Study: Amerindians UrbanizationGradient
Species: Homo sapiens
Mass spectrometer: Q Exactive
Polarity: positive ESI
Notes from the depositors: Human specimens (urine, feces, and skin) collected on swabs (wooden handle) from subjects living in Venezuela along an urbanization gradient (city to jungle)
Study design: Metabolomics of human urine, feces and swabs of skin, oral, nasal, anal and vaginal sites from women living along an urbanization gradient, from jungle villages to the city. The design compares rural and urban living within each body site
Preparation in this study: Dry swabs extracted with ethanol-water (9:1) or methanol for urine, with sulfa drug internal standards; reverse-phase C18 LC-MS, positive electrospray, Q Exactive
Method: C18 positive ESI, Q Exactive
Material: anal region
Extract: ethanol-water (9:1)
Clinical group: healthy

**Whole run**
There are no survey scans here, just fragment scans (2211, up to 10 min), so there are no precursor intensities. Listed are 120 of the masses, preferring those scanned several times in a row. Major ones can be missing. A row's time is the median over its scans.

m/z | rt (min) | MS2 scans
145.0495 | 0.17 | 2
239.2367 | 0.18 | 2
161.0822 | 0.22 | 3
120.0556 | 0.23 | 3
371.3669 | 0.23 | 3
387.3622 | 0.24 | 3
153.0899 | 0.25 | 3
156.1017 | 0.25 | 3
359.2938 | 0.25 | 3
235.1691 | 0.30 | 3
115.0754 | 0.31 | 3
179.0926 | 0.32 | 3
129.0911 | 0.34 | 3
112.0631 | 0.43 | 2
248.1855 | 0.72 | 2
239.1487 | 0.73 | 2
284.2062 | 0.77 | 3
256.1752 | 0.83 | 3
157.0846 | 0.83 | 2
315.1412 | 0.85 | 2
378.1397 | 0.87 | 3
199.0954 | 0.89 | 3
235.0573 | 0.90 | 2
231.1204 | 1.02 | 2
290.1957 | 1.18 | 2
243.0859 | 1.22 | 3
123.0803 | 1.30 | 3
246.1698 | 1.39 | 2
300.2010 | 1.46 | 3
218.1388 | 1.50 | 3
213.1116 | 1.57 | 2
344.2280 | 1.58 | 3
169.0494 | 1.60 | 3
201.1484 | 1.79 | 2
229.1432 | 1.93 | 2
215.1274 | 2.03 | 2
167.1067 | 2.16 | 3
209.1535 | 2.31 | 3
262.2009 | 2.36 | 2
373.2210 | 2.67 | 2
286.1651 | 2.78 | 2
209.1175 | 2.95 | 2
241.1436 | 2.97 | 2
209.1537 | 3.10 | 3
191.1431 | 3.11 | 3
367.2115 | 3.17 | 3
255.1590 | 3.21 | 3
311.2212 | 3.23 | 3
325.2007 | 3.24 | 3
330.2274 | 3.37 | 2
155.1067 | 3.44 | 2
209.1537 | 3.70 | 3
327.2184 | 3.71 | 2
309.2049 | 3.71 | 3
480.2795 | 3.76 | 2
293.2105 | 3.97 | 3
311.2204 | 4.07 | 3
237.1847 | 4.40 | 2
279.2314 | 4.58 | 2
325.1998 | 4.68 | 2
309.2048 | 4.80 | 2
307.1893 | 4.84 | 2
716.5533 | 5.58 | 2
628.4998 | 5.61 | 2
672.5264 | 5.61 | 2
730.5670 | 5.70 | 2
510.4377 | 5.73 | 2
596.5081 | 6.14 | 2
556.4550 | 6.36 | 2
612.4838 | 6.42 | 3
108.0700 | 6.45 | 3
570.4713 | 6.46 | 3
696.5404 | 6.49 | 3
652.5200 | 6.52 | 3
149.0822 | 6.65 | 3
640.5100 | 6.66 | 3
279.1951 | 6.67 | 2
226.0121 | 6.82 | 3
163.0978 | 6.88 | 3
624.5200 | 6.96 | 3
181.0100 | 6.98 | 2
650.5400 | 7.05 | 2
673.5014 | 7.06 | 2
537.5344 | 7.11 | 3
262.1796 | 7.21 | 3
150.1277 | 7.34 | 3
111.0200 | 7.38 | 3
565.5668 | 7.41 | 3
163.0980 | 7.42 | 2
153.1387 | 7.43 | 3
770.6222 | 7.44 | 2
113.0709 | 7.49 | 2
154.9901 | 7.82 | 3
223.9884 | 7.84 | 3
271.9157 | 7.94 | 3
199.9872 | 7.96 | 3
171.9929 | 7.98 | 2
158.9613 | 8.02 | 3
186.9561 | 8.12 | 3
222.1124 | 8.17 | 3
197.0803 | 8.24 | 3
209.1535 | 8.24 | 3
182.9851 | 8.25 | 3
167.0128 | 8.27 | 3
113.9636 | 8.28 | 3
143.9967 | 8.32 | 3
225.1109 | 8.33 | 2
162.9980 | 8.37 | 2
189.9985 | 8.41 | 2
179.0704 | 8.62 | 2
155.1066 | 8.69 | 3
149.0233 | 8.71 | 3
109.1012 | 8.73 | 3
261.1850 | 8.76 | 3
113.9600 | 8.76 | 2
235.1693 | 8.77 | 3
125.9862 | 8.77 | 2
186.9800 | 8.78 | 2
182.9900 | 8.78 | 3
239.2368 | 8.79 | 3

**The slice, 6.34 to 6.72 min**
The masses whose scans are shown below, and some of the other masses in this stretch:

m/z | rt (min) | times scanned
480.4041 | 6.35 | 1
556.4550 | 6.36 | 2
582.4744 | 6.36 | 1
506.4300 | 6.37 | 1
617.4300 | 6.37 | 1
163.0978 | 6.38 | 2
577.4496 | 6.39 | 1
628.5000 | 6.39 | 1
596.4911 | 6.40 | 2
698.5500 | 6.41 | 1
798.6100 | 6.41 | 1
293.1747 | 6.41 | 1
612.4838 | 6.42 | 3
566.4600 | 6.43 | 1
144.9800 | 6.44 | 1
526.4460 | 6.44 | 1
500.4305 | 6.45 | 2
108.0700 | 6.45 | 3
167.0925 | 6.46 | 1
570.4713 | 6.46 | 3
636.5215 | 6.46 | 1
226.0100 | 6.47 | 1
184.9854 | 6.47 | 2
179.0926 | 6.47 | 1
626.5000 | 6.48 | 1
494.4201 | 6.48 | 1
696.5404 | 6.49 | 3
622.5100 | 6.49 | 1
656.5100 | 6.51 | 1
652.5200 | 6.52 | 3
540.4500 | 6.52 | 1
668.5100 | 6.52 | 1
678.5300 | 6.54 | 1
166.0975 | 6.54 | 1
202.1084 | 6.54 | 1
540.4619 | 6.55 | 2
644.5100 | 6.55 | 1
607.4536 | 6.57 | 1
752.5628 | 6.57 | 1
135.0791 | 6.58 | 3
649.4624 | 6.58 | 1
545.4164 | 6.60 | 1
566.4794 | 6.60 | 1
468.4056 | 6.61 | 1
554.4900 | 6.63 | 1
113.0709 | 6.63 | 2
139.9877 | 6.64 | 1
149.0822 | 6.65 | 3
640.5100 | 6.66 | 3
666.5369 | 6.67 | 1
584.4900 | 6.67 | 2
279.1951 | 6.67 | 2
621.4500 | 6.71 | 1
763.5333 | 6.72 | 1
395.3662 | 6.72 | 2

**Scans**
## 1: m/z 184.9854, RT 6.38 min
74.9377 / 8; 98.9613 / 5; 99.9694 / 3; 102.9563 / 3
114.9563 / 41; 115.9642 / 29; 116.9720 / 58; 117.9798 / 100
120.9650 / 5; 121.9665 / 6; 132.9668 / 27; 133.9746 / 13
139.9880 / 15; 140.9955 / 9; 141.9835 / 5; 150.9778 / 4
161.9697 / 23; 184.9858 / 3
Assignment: Likely inorganic or metal-containing ion. Estimated probability 0.80.

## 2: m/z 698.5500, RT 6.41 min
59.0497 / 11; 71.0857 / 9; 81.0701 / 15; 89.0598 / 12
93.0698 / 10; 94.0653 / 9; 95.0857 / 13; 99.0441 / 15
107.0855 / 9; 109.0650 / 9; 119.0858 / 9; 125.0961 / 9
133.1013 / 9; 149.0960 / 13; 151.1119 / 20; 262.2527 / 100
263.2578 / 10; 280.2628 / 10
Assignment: Fragments with one fitting formula: 151.1119 C10H15O+, 119.0858 C9H11+, 109.0650 C7H9O+, 107.0855 C8H11+, 99.0441 C5H7O2+, 95.0857 C7H11+, 94.0653 C6H8N+, 93.0698 C7H9+, 89.0598 C4H9O2+, 81.0701 C6H9+, 71.0857 C5H11+, 59.0497 C3H7O+. Candidate ion formulas, none certain: C47H72NO3+, score 0.43. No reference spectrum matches.

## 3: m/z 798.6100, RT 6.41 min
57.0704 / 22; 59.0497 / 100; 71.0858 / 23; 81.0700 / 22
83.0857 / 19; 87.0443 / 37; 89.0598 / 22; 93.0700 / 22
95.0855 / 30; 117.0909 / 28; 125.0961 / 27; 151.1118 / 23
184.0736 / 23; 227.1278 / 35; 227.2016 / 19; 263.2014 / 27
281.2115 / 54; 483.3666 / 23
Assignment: Fragments with one fitting formula: 151.1118 C10H15O+, 95.0855 C7H11+, 93.0700 C7H9+, 89.0598 C4H9O2+, 87.0443 C4H7O2+, 83.0857 C6H11+, 81.0700 C6H9+, 71.0858 C5H11+, 59.0497 C3H7O+, 57.0704 C4H9+. No formula scored well. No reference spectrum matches.

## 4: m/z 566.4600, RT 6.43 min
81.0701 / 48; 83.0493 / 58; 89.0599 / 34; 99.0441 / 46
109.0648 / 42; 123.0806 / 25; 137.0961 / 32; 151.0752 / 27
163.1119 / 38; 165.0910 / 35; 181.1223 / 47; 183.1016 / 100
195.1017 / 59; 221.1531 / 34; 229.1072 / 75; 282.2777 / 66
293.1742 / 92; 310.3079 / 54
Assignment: Best ion formula, uncertain: C30H64NO8+. This spectrum alone may not be enough to confirm it. Estimated probability 0.61.
Fragment ions: 81.0701: C6H9+; 83.0493: C5H7O+; 99.0441: C5H7O2+; 109.0648: C7H9O+; 137.0961: C9H13O+; 151.0752: C9H11O2+; 163.1119: C11H15O+; 165.0910: C10H13O2+; 181.1223: C11H17O2+; 183.1016: C10H15O3+; 195.1017: C11H15O3+; 221.1531: C14H21O2+; 229.1072: C11H17O5+; 293.1742: C17H25O4+
Candidates for C30H60O8 [M+NH4]+, with the chance of each: CCCCCCCCCCCCCCCCCC(=O)OCCOCCOCCOCCOCCOCCO, p=0.14; CCCCCCCCCCCCCCCCC(CCOCCOCCOCCOCCOCCO)C(=O)O, p=0.03; none of these, p=0.83

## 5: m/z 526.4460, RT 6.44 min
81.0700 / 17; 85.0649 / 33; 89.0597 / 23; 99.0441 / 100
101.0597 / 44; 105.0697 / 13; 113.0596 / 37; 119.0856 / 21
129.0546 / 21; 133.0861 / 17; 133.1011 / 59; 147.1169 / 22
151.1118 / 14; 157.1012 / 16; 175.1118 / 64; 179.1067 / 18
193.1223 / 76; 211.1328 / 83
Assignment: Fragments with one fitting formula: 157.1012 C12H13+, 151.1118 C10H15O+, 147.1169 C11H15+, 119.0856 C9H11+, 105.0697 C8H9+, 101.0597 C5H9O2+, 99.0441 C5H7O2+, 89.0597 C4H9O2+, 85.0649 C5H9O+, 81.0700 C6H9+. No formula scored well. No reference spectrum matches.

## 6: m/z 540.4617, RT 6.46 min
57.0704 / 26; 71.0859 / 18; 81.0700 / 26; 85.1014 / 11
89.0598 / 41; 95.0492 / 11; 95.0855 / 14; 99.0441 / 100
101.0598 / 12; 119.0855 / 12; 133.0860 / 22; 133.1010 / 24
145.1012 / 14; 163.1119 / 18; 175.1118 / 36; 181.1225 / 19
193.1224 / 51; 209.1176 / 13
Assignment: Best ion formula, uncertain: C32H62NO5+. Another ion of the same compound would help confirm this. Estimated probability 0.51.
Fragment ions: 57.0704: C4H9+; 71.0859: C5H11+; 81.0700: C6H9+; 85.1014: C6H13+; 95.0492: C6H7O+; 95.0855: C7H11+; 99.0441: C5H7O2+; 101.0598: C5H9O2+; 119.0855: C9H11+; 145.1012: C11H13+; 163.1119: C11H15O+; 175.1118: C12H15O+; 181.1225: C11H17O2+; 193.1224: C12H17O2+; 209.1176: C12H17O3+

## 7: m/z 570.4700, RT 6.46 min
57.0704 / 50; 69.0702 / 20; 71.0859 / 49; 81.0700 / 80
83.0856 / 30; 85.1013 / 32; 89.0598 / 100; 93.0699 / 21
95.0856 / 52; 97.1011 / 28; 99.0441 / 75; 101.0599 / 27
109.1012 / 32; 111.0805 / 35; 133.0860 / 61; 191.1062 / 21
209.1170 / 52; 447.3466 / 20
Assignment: Fragments with one fitting formula: 111.0805 C7H11O+, 109.1012 C8H13+, 101.0599 C5H9O2+, 99.0441 C5H7O2+, 97.1011 C7H13+, 95.0856 C7H11+, 93.0699 C7H9+, 89.0598 C4H9O2+, 85.1013 C6H13+, 83.0856 C6H11+, 81.0700 C6H9+, 71.0859 C5H11+, 69.0702 C5H9+, 57.0704 C4H9+. No formula scored well. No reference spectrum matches.

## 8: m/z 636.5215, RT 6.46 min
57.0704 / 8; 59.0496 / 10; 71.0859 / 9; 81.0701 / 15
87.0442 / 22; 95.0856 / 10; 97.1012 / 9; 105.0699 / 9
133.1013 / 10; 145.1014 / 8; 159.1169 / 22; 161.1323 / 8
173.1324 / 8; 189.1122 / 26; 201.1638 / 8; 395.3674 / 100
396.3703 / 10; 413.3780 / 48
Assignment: Best ion formula, uncertain: C38H70NO6+. Estimated probability 0.81.
Fragment ions: 57.0704: C4H9+; 59.0496: C3H7O+; 71.0859: C5H11+; 81.0701: C6H9+; 87.0442: C4H7O2+; 95.0856: C7H11+; 97.1012: C7H13+; 105.0699: C8H9+; 145.1014: C11H13+; 159.1169: C12H15+; 161.1323: C12H17+; 173.1324: C13H17+; 189.1122: C9H17O4+; 201.1638: C15H21+; 413.3780: C29H49O+

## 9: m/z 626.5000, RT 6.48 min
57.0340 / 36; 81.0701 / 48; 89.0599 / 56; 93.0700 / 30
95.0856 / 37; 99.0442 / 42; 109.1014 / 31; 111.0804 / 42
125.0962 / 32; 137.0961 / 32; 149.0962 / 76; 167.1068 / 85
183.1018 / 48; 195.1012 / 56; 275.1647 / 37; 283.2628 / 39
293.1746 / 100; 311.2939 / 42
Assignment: Best ion formula, uncertain: C36H68NO7+. Estimated probability 0.67.
Fragment ions: 57.0340: C3H5O+; 81.0701: C6H9+; 93.0700: C7H9+; 95.0856: C7H11+; 99.0442: C5H7O2+; 109.1014: C8H13+; 111.0804: C7H11O+; 137.0961: C9H13O+; 149.0962: C10H13O+; 167.1068: C10H15O2+; 183.1018: C10H15O3+; 195.1012: C11H15O3+; 275.1647: C17H23O3+; 283.2628: C18H35O2+; 293.1746: C17H25O4+; 311.2939: C20H39O2+

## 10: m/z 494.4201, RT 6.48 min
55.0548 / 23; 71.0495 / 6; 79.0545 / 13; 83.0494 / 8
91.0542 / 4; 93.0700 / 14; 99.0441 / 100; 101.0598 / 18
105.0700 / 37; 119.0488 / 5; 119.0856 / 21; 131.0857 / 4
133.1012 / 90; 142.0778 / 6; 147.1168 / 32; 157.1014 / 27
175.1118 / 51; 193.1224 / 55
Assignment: Best ion formula, uncertain: C30H56NO4+. Estimated probability 0.88.
Fragment ions: 55.0548: C4H7+; 71.0495: C4H7O+; 79.0545: C6H7+; 83.0494: C5H7O+; 93.0700: C7H9+; 99.0441: C5H7O2+; 101.0598: C5H9O2+; 105.0700: C8H9+; 119.0488: C8H7O+; 119.0856: C9H11+; 147.1168: C11H15+; 157.1014: C12H13+; 175.1118: C12H15O+; 193.1224: C12H17O2+

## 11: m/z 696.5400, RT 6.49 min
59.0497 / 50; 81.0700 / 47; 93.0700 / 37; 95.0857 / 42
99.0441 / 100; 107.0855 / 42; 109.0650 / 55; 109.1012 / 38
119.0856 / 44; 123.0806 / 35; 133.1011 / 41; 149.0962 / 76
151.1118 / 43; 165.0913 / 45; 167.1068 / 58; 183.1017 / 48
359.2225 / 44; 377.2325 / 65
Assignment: Best ion formula, uncertain: C40H74NO8+. This scan alone may not settle the call. Estimated probability 0.72.
Fragment ions: 59.0497: C3H7O+; 81.0700: C6H9+; 93.0700: C7H9+; 95.0857: C7H11+; 99.0441: C5H7O2+; 107.0855: C8H11+; 109.0650: C7H9O+; 109.1012: C8H13+; 119.0856: C9H11+; 149.0962: C10H13O+; 151.1118: C10H15O+; 165.0913: C10H13O2+; 167.1068: C10H15O2+; 183.1017: C10H15O3+; 359.2225: C22H31O4+; 377.2325: C22H33O5+

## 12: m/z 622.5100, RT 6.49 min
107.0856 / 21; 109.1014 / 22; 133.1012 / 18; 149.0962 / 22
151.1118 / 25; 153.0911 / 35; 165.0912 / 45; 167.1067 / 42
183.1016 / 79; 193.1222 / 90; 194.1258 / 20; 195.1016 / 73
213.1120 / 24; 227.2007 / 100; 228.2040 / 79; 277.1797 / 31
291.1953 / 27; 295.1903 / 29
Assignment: Fragments with one fitting formula: 151.1118 C10H15O+, 149.0962 C10H13O+, 109.1014 C8H13+, 107.0856 C8H11+. No formula scored well. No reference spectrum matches.

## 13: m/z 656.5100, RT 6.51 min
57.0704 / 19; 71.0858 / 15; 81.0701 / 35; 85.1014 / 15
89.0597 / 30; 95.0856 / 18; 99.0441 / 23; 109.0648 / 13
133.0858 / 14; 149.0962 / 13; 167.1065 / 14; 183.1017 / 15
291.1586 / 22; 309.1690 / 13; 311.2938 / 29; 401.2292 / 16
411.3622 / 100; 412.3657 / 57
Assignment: The ion is C37H70NO8+. This scan alone may not settle the call. Estimated probability 0.95.
Fragment ions: 57.0704: C4H9+; 71.0858: C5H11+; 81.0701: C6H9+; 85.1014: C6H13+; 95.0856: C7H11+; 99.0441: C5H7O2+; 109.0648: C7H9O+; 149.0962: C10H13O+; 167.1065: C10H15O2+; 183.1017: C10H15O3+; 291.1586: C17H23O4+; 309.1690: C17H25O5+; 311.2938: C20H39O2+

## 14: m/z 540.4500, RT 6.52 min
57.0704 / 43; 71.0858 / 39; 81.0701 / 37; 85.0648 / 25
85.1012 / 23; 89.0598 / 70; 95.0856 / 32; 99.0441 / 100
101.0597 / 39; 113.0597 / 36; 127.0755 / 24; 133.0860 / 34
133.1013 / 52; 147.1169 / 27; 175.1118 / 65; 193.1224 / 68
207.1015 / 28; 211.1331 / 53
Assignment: C28H62NO8+; most likely C28H58O8 as [M+NH4]+. No structure assigned. Estimated probability 0.85. Likely class: Organooxygen compounds. This scan alone may not settle the call.
Fragment ions: 57.0704: C4H9+; 71.0858: C5H11+; 81.0701: C6H9+; 85.0648: C5H9O+; 85.1012: C6H13+; 95.0856: C7H11+; 99.0441: C5H7O2+; 101.0597: C5H9O2+; 113.0597: C6H9O2+; 127.0755: C7H11O2+; 147.1169: C11H15+; 175.1118: C12H15O+; 193.1224: C12H17O2+; 207.1015: C12H15O3+; 211.1331: C12H19O3+
Candidates for C28H58O8 [M+NH4]+, with the chance of each: CCCCCCCCCCCCCCOCCOCCOCCOCCOCCOCCOCCO, p=0.42; none of these, p=0.58

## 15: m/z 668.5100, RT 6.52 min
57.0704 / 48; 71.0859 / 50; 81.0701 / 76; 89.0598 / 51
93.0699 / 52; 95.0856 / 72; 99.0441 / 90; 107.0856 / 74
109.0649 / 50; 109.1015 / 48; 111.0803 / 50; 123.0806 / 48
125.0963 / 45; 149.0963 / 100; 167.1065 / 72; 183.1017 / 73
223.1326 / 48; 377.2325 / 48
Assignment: Best ion formula, uncertain: C38H70NO8+. Estimated probability 0.78.
Fragment ions: 57.0704: C4H9+; 71.0859: C5H11+; 81.0701: C6H9+; 93.0699: C7H9+; 95.0856: C7H11+; 99.0441: C5H7O2+; 107.0856: C8H11+; 109.0649: C7H9O+; 109.1015: C8H13+; 111.0803: C7H11O+; 149.0963: C10H13O+; 167.1065: C10H15O2+; 183.1017: C10H15O3+; 223.1326: C13H19O3+

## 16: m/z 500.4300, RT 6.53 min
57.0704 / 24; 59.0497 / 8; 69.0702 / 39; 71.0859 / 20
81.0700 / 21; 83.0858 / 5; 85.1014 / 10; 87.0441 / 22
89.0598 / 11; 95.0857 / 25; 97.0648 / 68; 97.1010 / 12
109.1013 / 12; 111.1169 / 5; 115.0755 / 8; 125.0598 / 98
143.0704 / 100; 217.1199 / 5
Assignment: Ion C29H58NO5+; neutral C29H54O5, RDBE 3; structure open.
Fragment ions: 57.0704: C4H9+; 59.0497: C3H7O+; 69.0702: C5H9+; 71.0859: C5H11+; 81.0700: C6H9+; 83.0858: C6H11+; 85.1014: C6H13+; 87.0441: C4H7O2+; 95.0857: C7H11+; 97.0648: C6H9O+; 97.1010: C7H13+; 109.1013: C8H13+; 111.1169: C8H15+; 115.0755: C6H11O2+; 125.0598: C7H9O2+; 143.0704: C7H11O3+

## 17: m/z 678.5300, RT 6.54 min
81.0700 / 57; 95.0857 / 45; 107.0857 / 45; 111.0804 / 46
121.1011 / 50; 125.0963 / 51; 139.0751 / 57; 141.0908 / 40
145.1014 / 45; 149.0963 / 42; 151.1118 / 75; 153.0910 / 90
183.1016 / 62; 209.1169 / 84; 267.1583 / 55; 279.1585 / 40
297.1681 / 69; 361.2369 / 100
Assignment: Best ion formula, uncertain: C40H72NO7+. Estimated probability 0.72.
Fragment ions: 81.0700: C6H9+; 95.0857: C7H11+; 107.0857: C8H11+; 111.0804: C7H11O+; 139.0751: C8H11O2+; 141.0908: C8H13O2+; 145.1014: C11H13+; 149.0963: C10H13O+; 151.1118: C10H15O+; 153.0910: C9H13O2+; 183.1016: C10H15O3+; 209.1169: C12H17O3+; 267.1583: C15H23O4+; 279.1585: C16H23O4+; 361.2369: C22H33O4+

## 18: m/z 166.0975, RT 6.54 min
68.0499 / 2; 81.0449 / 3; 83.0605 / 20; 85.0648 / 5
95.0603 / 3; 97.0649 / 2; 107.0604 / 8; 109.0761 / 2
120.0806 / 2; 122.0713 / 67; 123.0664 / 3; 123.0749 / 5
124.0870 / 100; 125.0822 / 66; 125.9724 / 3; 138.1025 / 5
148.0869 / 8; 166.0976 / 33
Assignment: C8H12N3O+; most likely C8H11N3O as [M+H]+. No structure assigned. Estimated probability 0.88.
Fragment ions: 83.0605: C4H7N2+ (loss of C4H5NO); 107.0604: C6H7N2+ (loss of C2H5NO); 122.0713: C6H8N3+ (loss of C2H4O); 124.0870: C6H10N3+ (loss of C2H2O); 138.1025: C7H12N3+ (loss of CO); 148.0869: C8H10N3+ (loss of H2O); 166.0976: C8H12N3O+ (precursor)
Candidates for C8H11N3O [M+H]+, with the chance of each: N-[(2-methylpyrimidin-4-yl)methyl]acetamide, CC(=O)NCc1ccnc(C)n1, p=0.05; CC(=O)Cc1cnc(C)nc1N (in silico), p=0.05; Cc1ncc(CCC=O)c(N)n1 (in silico), p=0.03; none of these, p=0.87

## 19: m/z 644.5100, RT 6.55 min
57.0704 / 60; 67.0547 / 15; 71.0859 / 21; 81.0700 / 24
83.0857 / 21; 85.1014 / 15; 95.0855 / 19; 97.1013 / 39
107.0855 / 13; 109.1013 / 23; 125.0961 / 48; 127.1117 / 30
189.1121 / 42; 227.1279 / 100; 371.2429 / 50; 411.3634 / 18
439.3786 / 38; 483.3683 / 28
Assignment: C36H70NO8+; most likely C36H66O8 as [M+NH4]+. No structure assigned. Estimated probability 0.99. Likely class: Glycerolipids.
Fragment ions: 57.0704: C4H9+; 67.0547: C5H7+; 71.0859: C5H11+; 81.0700: C6H9+; 83.0857: C6H11+; 85.1014: C6H13+; 95.0855: C7H11+; 97.1013: C7H13+; 107.0855: C8H11+; 109.1013: C8H13+; 127.1117: C8H15O+; 189.1121: C9H17O4+; 227.1279: C12H19O4+; 371.2429: C20H35O6+; 439.3786: C27H51O4+; 483.3683: C28H51O6+ (loss of C8H19NO2)

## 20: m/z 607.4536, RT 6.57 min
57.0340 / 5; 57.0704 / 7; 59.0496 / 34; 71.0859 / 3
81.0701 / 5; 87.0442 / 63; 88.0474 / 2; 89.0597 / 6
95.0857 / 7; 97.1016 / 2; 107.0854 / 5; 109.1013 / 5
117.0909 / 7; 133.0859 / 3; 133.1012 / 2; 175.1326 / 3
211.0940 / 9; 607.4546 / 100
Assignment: Best ion formula, uncertain: C34H64NaO7+.
Fragment ions: 57.0340: C3H5O+; 57.0704: C4H9+; 59.0496: C3H7O+; 71.0859: C5H11+; 81.0701: C6H9+; 87.0442: C4H7O2+; 95.0857: C7H11+; 107.0854: C8H11+; 109.1013: C8H13+; 117.0909: C6H13O2+; 175.1326: C9H19O3+; 211.0940: C9H16NaO4+; 607.4546: C34H64NaO7+ (precursor)

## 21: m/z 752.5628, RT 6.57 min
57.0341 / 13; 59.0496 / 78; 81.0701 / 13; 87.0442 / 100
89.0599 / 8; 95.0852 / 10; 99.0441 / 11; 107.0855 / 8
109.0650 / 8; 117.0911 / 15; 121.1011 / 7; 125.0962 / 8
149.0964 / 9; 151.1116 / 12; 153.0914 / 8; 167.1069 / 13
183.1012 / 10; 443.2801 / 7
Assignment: Best ion formula, uncertain: C43H79NO7P+. This scan alone may not settle the call. Estimated probability 0.79.
Fragment ions: 57.0341: C3H5O+; 59.0496: C3H7O+; 81.0701: C6H9+; 87.0442: C4H7O2+; 95.0852: C7H11+; 99.0441: C5H7O2+; 107.0855: C8H11+; 109.0650: C7H9O+; 117.0911: C6H13O2+; 149.0964: C10H13O+; 151.1116: C10H15O+; 153.0914: C9H13O2+; 167.1069: C10H15O2+; 183.1012: C10H15O3+

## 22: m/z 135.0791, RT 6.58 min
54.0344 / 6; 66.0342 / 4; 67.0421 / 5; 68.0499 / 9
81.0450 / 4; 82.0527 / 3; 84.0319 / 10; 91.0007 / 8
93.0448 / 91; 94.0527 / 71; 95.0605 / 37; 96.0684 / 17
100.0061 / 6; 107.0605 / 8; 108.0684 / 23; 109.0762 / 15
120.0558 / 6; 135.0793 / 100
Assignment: Losses from the precursor: HCN to 108.0684. Fragments with one fitting formula: 107.0605 C6H7N2+, 95.0605 C5H7N2+, 93.0448 C5H5N2+, 68.0499 C4H6N+. No formula scored well. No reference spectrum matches.

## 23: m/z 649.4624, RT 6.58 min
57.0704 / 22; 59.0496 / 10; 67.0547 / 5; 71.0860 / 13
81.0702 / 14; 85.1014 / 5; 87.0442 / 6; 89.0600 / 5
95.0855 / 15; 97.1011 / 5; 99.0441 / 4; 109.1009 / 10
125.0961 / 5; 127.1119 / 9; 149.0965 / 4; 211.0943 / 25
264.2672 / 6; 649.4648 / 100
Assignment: Best ion formula, uncertain: C36H66NaO8+.
Fragment ions: 57.0704: C4H9+; 59.0496: C3H7O+; 67.0547: C5H7+; 71.0860: C5H11+; 81.0702: C6H9+; 85.1014: C6H13+; 87.0442: C4H7O2+; 95.0855: C7H11+; 97.1011: C7H13+; 99.0441: C5H7O2+; 109.1009: C8H13+; 127.1119: C8H15O+; 149.0965: C10H13O+; 211.0943: C9H16NaO4+; 649.4648: C36H66NaO8+ (precursor)

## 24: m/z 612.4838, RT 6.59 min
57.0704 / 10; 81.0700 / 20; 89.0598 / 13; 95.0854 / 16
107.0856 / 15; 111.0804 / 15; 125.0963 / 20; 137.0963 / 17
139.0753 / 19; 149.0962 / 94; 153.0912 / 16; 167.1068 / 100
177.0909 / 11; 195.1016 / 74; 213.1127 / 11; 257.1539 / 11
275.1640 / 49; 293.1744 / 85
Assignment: Formula C35H62O7 ([M+NH4]+), rings plus double bonds: 5. No structure assigned.
Fragment ions: 57.0704: C4H9+; 81.0700: C6H9+; 95.0854: C7H11+; 107.0856: C8H11+; 111.0804: C7H11O+; 137.0963: C9H13O+; 139.0753: C8H11O2+; 149.0962: C10H13O+; 153.0912: C9H13O2+; 167.1068: C10H15O2+; 177.0909: C11H13O2+; 195.1016: C11H15O3+; 213.1127: C11H17O4+; 257.1539: C17H21O2+; 275.1640: C17H23O3+; 293.1744: C17H25O4+

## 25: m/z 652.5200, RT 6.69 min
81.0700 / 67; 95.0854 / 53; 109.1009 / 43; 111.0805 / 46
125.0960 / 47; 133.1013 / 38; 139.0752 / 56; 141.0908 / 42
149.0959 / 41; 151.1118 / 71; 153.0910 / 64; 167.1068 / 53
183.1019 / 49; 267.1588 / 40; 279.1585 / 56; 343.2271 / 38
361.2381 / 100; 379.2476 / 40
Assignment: Fragments with one fitting formula: 151.1118 C10H15O+, 111.0805 C7H11O+, 109.1009 C8H13+, 95.0854 C7H11+, 81.0700 C6H9+. No formula scored well. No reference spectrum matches.

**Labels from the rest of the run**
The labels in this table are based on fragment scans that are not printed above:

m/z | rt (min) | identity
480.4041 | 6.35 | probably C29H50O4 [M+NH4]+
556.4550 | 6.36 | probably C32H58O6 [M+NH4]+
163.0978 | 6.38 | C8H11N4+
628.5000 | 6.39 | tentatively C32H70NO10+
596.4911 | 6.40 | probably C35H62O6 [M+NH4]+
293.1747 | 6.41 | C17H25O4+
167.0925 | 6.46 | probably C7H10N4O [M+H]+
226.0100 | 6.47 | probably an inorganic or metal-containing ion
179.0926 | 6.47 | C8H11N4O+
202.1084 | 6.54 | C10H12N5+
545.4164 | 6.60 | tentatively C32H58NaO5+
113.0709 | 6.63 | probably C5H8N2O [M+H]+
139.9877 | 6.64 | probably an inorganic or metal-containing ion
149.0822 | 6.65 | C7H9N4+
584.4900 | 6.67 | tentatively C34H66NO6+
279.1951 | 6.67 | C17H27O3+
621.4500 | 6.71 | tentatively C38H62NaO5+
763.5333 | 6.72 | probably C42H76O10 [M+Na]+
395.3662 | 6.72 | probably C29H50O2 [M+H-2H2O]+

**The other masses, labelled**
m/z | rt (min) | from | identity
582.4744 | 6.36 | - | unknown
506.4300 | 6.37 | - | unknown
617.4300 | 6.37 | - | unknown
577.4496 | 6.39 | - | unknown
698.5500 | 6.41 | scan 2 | unknown
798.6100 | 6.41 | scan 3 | unknown
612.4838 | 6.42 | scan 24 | probably C35H62O7 [M+NH4]+
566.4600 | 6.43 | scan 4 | tentatively C30H64NO8+
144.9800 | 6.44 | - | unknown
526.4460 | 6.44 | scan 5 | unknown
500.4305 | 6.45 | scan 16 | C29H58NO5+
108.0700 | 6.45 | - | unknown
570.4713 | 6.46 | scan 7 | unknown
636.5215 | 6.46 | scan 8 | tentatively C38H70NO6+
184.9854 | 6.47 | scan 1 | probably an inorganic or metal-containing ion
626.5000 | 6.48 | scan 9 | tentatively C36H68NO7+
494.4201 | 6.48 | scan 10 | tentatively C30H56NO4+
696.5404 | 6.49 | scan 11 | tentatively C40H74NO8+
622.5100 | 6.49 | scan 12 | unknown
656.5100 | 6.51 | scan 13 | probably C37H70NO8+
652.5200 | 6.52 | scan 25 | unknown
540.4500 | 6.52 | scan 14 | probably C28H58O8 [M+NH4]+
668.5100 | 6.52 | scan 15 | tentatively C38H70NO8+
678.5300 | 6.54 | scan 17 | tentatively C40H72NO7+
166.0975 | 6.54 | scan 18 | probably C8H11N3O [M+H]+
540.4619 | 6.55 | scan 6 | tentatively C32H62NO5+
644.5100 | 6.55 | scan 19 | probably C36H66O8 [M+NH4]+
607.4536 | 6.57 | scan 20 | tentatively C34H64NaO7+
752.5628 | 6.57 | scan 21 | tentatively C43H79NO7P+
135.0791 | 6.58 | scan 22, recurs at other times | unknown (perhaps background, or a peak's tail)
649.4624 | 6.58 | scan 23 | tentatively C36H66NaO8+
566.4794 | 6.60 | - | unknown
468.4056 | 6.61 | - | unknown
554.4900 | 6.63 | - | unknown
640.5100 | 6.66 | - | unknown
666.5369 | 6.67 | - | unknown